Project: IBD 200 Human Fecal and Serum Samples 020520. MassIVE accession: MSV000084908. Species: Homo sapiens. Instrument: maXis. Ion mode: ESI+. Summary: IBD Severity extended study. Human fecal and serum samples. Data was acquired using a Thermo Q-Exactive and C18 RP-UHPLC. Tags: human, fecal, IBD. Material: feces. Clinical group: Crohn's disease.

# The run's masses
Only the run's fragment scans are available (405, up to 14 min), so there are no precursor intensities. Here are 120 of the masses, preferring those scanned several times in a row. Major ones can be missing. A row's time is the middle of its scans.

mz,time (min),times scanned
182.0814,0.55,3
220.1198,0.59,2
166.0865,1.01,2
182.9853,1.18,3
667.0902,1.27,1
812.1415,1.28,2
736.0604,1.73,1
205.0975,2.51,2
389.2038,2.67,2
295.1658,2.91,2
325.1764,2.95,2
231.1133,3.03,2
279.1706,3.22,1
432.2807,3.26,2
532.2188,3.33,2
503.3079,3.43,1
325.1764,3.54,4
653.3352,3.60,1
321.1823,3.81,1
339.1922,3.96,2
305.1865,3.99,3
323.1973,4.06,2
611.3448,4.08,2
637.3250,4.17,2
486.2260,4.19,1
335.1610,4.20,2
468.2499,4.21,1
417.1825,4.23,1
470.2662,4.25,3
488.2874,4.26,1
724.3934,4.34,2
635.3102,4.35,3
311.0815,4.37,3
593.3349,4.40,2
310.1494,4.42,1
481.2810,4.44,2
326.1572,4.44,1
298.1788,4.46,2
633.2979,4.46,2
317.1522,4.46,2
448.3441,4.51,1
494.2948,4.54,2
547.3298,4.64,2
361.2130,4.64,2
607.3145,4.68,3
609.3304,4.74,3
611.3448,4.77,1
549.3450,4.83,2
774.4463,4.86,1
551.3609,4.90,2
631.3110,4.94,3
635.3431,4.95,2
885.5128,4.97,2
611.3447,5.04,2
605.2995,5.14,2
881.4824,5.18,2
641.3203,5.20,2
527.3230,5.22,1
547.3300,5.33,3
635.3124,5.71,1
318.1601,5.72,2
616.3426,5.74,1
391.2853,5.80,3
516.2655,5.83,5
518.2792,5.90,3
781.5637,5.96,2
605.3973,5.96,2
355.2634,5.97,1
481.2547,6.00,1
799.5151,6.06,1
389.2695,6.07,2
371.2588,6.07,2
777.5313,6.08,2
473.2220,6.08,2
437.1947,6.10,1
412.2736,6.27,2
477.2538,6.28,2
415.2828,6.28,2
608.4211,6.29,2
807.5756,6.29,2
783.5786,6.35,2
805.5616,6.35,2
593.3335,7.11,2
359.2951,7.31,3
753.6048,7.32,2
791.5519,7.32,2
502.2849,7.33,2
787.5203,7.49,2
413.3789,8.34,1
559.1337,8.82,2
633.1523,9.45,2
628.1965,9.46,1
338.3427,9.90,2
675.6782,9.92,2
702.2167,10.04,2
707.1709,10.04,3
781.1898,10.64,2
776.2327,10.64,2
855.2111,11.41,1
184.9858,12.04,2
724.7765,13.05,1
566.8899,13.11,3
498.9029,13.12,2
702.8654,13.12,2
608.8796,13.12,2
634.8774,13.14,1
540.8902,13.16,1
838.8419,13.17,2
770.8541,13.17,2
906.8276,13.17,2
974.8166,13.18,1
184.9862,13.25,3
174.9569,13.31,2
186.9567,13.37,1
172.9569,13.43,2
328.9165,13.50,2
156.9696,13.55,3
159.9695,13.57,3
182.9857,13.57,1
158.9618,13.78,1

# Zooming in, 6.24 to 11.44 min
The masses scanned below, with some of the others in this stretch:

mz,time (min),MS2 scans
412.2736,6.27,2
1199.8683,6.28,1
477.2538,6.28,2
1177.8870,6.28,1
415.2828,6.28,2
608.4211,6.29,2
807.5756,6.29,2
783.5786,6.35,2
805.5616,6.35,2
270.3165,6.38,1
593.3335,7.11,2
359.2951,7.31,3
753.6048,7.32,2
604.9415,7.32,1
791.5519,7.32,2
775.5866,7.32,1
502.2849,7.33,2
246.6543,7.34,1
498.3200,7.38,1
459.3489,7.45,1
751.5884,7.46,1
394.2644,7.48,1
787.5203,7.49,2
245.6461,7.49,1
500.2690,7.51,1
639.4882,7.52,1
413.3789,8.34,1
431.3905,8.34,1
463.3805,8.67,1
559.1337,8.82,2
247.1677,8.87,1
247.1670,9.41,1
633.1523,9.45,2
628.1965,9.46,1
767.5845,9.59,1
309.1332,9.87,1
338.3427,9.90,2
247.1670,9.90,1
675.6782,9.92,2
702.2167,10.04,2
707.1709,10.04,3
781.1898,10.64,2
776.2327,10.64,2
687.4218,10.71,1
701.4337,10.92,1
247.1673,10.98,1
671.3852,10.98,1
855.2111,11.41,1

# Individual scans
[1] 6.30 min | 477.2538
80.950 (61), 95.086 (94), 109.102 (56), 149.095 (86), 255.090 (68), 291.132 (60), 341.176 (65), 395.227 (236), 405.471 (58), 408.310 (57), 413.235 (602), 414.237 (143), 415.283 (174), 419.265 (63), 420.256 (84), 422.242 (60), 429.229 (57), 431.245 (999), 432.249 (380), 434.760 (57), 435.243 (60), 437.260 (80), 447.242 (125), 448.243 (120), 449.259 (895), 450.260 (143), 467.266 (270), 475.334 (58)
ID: Neutral losses: CO to 449.259, CH2O to 447.242, CH2O2 + H2O to 413.235. By mass alone: 95.086 C7H11+.

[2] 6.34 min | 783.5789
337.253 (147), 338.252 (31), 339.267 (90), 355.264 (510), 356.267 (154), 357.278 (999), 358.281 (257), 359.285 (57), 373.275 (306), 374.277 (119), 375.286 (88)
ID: Tentatively CC(CCC(=O)O)C1CCC2C3C(O)CC4CC(OC(=O)CCC(C)C5CCC6C7C(O)CC8CC(O)CCC8(C)C7CC(O)C56C)CCC4(C)C3CCC12C or a related isomer (C48H78O8, [M+H]+). Confidence 0.52.
Structure candidates for C48H78O8 [M+H]+, most likely first: CC(CCC(=O)O)C1CCC2C3C(O)CC4CC(OC(=O)CCC(C)C5CCC6C7C(O)CC8CC(O)CCC8(C)C7CC(O)C56C)CCC4(C)C3CCC12C: 0.38; CC(CCC(=O)OC1CCC2(C)C(C1)CC(O)C1C2CC(O)C2(C)C(C(C)CCC(=O)O)CCC12)C1CCC2C3CCC4CC(O)CCC4(C)C3CC(O)C12C: 0.10; CC(CCC(=O)OC1CCC2(C)C(C1)CC(O)C1C2CC(O)C2(C)C(C(C)CCC(=O)O)CCC12)C1CCC2C3C(O)CC4CC(O)CCC4(C)C3CCC12C: 0.07; none of these: 0.45
Peaks: 337.253: C24H33O+; 339.267: C24H35O+; 355.264: C24H35O2+; 357.278: C24H37O2+; 373.275: C24H37O3+

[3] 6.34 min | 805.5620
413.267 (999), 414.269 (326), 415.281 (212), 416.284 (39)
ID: Appears at about the same time as scan 2, and the two masses fit one molecule, C48H78O8, as [M+H]+ there and [M+Na]+ here. Tentatively CC(CCC(=O)O)C1CCC2C3C(O)CC4CC(OC(=O)CCC(C)C5CCC6C7C(O)CC8CC(O)CCC8(C)C7CC(O)C56C)CCC4(C)C3CCC12C or a related isomer (C48H78O8, [M+Na]+). This ion alone may not settle the call. Confidence 0.51.
Peaks: 413.267: C24H38NaO4+; 415.281: C24H40NaO4+

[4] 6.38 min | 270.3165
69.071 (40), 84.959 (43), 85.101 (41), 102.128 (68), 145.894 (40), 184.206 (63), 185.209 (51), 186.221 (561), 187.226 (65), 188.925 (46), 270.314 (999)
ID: Ion formula C18H40N+; adduct and structure open. Confidence 0.96. Class: Organonitrogen compounds. This scan alone may not settle the call.
Peaks: 85.101: C6H13+; 102.128: C6H16N+; 184.206: C12H26N+ (C6H14 lost); 186.221: C12H28N+ (C6H12 lost); 270.314: precursor

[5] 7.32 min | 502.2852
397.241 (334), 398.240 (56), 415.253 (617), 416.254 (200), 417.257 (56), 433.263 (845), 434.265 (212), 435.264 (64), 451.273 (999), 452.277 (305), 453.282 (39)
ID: Candidate ion formulas, none certain: C25H44NO7S+ 0.11.

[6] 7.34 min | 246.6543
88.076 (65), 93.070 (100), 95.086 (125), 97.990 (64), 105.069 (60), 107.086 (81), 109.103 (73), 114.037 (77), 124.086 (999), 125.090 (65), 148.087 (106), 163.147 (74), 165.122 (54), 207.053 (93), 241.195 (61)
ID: Unassigned.

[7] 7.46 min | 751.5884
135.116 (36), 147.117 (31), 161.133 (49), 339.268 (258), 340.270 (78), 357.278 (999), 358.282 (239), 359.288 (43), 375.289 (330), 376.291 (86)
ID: Likely formula C48H78O6 ([M+H]+, ion C48H79O6+). Confidence 0.81.
Structure candidates for C48H78O6 [M+H]+, most likely first: CC(CCC(=O)O)C1CCC2C3CCC4CC(OC(=O)CCC(C)C5CCC6C7CC(O)C8CC(O)CCC8(C)C7CCC56C)CCC4(C)C3CCC12C: 0.12; CC(CCC(=O)OC1CCC2(C)C(CCC3C2CC(O)C2(C)C(C(C)CCC(=O)O)CCC32)C1)C1CCC2C3CCC4CC(O)CCC4(C)C3CCC12C: 0.09; CC(CCC(=O)O)C1CCC2C3CCC4CC(OC(=O)CCC(C)C5CCC6C7CCC8CC(O)CCC8(C)C7CC(O)C56C)CCC4(C)C3CCC12C: 0.08; CC(CCC(=O)OC1CCC2(C)C(C1)CC(O)C1C2CCC2(C)C(C(C)CCC(=O)O)CCC12)C1CCC2C3CCC4CC(O)CCC4(C)C3CCC12C (in silico): 0.06; CC(CCC(=O)O)C1CCC2C3CCC4CC(OC(=O)CCC(C)C5CCC6C7C(O)CC8CC(O)CCC8(C)C7CCC56C)CCC4(C)C3CCC12C: 0.05; none of these: 0.60
Peaks: 161.133: C12H17+; 339.268: C24H35O+; 357.278: C24H37O2+; 375.289: C24H39O3+

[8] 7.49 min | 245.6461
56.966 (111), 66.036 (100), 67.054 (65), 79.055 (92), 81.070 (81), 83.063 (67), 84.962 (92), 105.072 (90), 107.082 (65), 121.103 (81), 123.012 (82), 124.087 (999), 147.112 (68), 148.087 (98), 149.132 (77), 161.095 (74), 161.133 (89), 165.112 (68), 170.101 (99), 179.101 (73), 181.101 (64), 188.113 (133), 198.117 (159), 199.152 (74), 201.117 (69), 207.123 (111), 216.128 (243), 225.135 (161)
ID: Unassigned.

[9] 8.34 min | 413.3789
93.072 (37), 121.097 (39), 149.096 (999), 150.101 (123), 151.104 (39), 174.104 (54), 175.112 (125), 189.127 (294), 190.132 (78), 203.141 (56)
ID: Tentatively alpha-Tocopherol, Cc1c(C)c2c(c(C)c1O)CCC(C)(CCCC(C)CCCC(C)CCCC(C)C)O2 or a related isomer (C29H50O2, [M+H-H2O]+). Confidence 0.60.
Peaks: 149.096: C10H13O+; 175.112: C12H15O+; 189.127: C13H17O+

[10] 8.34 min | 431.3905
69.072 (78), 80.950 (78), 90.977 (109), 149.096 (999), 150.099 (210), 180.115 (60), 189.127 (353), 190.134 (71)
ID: Best ion formula, uncertain: C29H51O2+. Confidence 0.68.
Structure candidates for C29H50O2 [M+H]+, most likely first: Cc1c(C)c2c(c(C)c1O)CC(C)(CCCC(C)CCCC(C)CCCC(C)C)OC2: 0.07; alpha-Tocopherol, Cc1c(C)c2c(c(C)c1O)CCC(C)(CCCC(C)CCCC(C)CCCC(C)C)O2: 0.06; Cc1cc(C)c2c(c1C)OC(C)(CCCC(C)CCCC(C)CCCC(C)C)C(O)C2: 0.04; Cc1cc(C)c2c(c1C)OC(C)(CCCC(C)CCCC(C)CCCC(C)CO)CC2 (in silico): 0.03; none of these: 0.80
Peaks: 149.096: C10H13O+; 189.127: C13H17O+

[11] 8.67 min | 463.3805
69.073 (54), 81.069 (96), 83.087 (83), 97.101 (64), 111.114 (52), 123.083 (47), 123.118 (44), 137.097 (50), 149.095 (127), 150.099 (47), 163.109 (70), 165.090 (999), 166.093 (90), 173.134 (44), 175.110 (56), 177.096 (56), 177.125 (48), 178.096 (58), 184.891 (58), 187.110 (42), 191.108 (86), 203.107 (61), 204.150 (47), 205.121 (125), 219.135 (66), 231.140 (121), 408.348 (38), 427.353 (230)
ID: Candidate ion formulas, none certain: C29H51O4+ 0.14. By mass alone: 137.097 C9H13O+, 97.101 C7H13+.

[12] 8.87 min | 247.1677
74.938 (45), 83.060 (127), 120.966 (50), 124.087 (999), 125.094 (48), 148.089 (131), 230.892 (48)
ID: Best ion formula, uncertain: C12H19N6+. Confidence 0.74.
Peaks: 83.060: C4H7N2+; 124.087: C6H10N3+

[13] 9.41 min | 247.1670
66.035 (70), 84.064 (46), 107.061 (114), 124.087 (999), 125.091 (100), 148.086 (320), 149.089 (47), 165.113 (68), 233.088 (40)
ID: Best ion formula, uncertain: C12H19N6+. This scan alone may not settle the call. Confidence 0.83.
Peaks: 107.061: C6H7N2+; 124.087: C6H10N3+; 165.113: C8H13N4+ (C4H6N2 lost)

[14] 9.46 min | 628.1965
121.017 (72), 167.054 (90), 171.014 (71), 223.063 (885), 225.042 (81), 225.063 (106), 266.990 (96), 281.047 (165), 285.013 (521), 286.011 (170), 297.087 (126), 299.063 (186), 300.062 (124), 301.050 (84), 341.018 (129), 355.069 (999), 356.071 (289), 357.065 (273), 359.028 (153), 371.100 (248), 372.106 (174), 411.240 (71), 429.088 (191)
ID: Reads as siloxane background ion. Confidence 0.95.

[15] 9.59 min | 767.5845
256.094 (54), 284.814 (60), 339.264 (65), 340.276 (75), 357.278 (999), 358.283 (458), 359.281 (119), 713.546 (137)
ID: Likely formula C48H78O7 ([M+H]+, ion C48H79O7+). Confidence 0.86.
Structure candidates for C48H78O7 [M+H]+, most likely first: CC(CCC(=O)OC1CCC2(C)C(C1)CC(O)C1C2CCC2(C)C(C(C)CCC(=O)O)CCC12)C1CCC2C3C(O)CC4CC(O)CCC4(C)C3CCC12C: 0.12; CC(CCC(=O)OC1CCC2(C)C(CCC3C2CC(O)C2(C)C(C(C)CCC(=O)O)CCC32)C1)C1CCC2C3CCC4CC(O)CCC4(C)C3CC(O)C12C: 0.08; CC(CCC(=O)O)C1CCC2C3C(O)CC4CC(OC(=O)CCC(C)C5CCC6C7CCC8CC(O)CCC8(C)C7CC(O)C56C)CCC4(C)C3CCC12C: 0.03; CC(CCC(=O)OC1CCC2(C)C(C1)CC(O)C1C2CCC2(C)C(C(C)CCC(=O)O)CCC12)C1CCC2C3CC(O)C4CC(O)CCC4(C)C3CCC12C: 0.03; CC(CCC(=O)OC1CC2CC(O)CCC2(C)C2CCC3(C)C(C(C)CCC(=O)O)CCC3C12)C1CCC2C3C(O)CC4CC(O)CCC4(C)C3CCC12C: 0.03; none of these: 0.71
Peaks: 357.278: C24H37O2+

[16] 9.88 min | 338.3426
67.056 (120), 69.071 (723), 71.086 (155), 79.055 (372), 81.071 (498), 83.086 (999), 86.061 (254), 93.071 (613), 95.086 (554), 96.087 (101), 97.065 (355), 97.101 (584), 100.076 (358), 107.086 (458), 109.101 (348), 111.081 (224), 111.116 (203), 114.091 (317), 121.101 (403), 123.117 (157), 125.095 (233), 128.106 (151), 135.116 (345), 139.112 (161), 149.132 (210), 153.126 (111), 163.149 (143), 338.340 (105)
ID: A weak lead: FA 22:1 amide, C22H43NO, [M+H]+. Confidence 0.52.
Peaks: 69.071: C5H9+; 71.086: C5H11+; 79.055: C6H7+; 81.071: C6H9+; 83.086: C6H11+; 86.061: C4H8NO+; 93.071: C7H9+; 95.086: C7H11+; 97.065: C6H9O+; 97.101: C7H13+; 100.076: C5H10NO+; 107.086: C8H11+; 109.101: C8H13+; 111.081: C7H11O+; 111.116: C8H15+; 114.091: C6H12NO+; 121.101: C9H13+; 123.117: C9H15+; 125.095: C8H13O+; 135.116: C10H15+; 139.112: C9H15O+; 149.132: C11H17+; 163.149: C12H19+; 338.340: precursor

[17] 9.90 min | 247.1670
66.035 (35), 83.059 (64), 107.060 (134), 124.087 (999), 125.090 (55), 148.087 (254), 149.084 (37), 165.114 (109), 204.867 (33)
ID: Best ion formula, uncertain: C12H19N6+. Confidence 0.74.
Peaks: 107.060: C6H7N2+; 124.087: C6H10N3+; 148.087: C8H10N3+ (C4H9N3 lost); 165.114: C8H13N4+ (C4H6N2 lost)

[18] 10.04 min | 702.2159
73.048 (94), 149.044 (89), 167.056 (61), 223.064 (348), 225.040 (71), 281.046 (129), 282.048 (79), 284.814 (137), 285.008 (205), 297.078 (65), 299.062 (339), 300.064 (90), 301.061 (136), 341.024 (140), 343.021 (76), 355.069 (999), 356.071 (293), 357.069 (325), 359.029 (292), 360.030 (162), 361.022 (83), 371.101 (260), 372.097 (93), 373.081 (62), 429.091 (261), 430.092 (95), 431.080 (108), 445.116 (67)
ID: Reads as siloxane background ion. Confidence 0.95.

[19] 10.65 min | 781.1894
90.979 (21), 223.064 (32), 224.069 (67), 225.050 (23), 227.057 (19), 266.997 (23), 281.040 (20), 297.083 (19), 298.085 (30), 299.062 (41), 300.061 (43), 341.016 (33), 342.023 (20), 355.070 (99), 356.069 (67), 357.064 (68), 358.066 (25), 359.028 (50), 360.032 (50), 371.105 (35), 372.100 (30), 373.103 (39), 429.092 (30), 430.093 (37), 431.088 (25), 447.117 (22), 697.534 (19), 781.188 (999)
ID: Reads as siloxane background ion. This scan alone may not settle the call. Confidence 0.93.

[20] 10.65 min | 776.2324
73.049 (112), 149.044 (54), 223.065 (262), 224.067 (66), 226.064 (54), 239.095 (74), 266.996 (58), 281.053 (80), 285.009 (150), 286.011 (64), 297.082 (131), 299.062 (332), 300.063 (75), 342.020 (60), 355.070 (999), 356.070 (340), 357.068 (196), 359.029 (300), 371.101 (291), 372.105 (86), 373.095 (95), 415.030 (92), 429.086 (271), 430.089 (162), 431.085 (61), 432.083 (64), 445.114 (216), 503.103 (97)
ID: Reads as siloxane background ion. Confidence 0.95.

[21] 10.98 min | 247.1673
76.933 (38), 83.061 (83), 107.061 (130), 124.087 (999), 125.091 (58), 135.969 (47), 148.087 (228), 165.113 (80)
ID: Best ion formula, uncertain: C12H19N6+. Confidence 0.74.
Peaks: 83.061: C4H7N2+; 107.061: C6H7N2+; 124.087: C6H10N3+; 148.087: C8H10N3+ (C4H9N3 lost); 165.113: C8H13N4+ (C4H6N2 lost)

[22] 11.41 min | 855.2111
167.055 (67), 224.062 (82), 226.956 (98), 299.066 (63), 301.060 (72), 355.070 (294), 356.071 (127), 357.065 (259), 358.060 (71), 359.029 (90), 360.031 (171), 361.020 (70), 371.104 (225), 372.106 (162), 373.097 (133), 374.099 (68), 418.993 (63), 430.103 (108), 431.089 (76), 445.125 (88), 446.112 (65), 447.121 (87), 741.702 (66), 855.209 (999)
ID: Reads as siloxane background ion. This scan alone may not settle the call. Confidence 0.93.

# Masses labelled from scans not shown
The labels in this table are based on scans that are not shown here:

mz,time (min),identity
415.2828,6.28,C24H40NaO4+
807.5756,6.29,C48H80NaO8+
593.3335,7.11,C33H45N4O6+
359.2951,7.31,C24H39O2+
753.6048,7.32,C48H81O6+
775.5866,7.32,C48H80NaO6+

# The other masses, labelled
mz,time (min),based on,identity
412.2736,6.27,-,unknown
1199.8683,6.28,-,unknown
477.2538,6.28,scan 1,unknown
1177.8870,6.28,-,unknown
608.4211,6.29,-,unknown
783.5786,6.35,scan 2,"tentatively CC(CCC(=O)O)C1CCC2C3C(O)CC4CC(OC(=O)CCC(C)C5CCC6C7C(O)CC8CC(O)CCC8(C)C7CC(O)C56C)CCC4(C)C3CCC12C or an isomer, C48H78O8 [M+H]+"
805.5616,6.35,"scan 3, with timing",probably [M+Na]+ of the molecule that gives 783.5786 (C48H78O8)
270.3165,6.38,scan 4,probably C18H40N+
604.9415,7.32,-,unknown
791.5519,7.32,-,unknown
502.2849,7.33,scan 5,unknown
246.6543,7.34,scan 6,unknown
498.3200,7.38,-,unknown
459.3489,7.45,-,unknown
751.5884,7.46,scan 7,probably C48H78O6 [M+H]+
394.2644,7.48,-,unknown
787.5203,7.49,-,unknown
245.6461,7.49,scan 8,unknown
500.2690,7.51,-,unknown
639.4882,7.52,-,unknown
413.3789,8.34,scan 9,"tentatively alpha-Tocopherol or an isomer, C29H50O2 [M+H-H2O]+"
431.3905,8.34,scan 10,tentatively C29H51O2+
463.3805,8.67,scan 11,unknown
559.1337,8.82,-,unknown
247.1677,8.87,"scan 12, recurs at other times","tentatively C12H19N6+ (perhaps background, or a peak's tail)"
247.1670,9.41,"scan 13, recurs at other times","tentatively C12H19N6+ (perhaps background, or a peak's tail)"
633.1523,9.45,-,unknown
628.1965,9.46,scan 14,probably a siloxane background ion
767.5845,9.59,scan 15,probably C48H78O7 [M+H]+
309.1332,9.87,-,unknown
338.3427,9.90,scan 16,"tentatively FA 22:1 amide, C22H43NO [M+H]+, usually a lab contaminant"
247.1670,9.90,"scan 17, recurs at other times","tentatively C12H19N6+ (perhaps background, or a peak's tail)"
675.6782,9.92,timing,"probably [2M+H]+ of the molecule that gives 338.3427 (tentatively FA 22:1 amide), usually a lab contaminant"
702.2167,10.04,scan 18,probably a siloxane background ion
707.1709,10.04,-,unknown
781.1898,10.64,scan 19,probably a siloxane background ion
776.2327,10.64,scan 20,probably a siloxane background ion
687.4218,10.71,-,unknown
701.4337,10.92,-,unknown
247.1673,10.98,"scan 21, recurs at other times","tentatively C12H19N6+ (perhaps background, or a peak's tail)"
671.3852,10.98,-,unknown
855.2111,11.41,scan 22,probably a siloxane background ion

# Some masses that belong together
- At 6.35 min, 2 masses probably come from one molecule, tentatively CC(CCC(=O)O)C1CCC2C3C(O)CC4CC(OC(=O)CCC(C)C5CCC6C7C(O)CC8CC(O)CCC8(C)C7CC(O)C56C)CCC4(C)C3CCC12C or an isomer (C48H78O8): 783.5786 [M+H]+ and 805.5616 [M+Na]+.
- At 9.90 min, 2 masses probably come from one molecule, tentatively FA 22:1 amide (C22H43NO), usually a lab contaminant: 338.3427 [M+H]+ and 675.6782 [2M+H]+.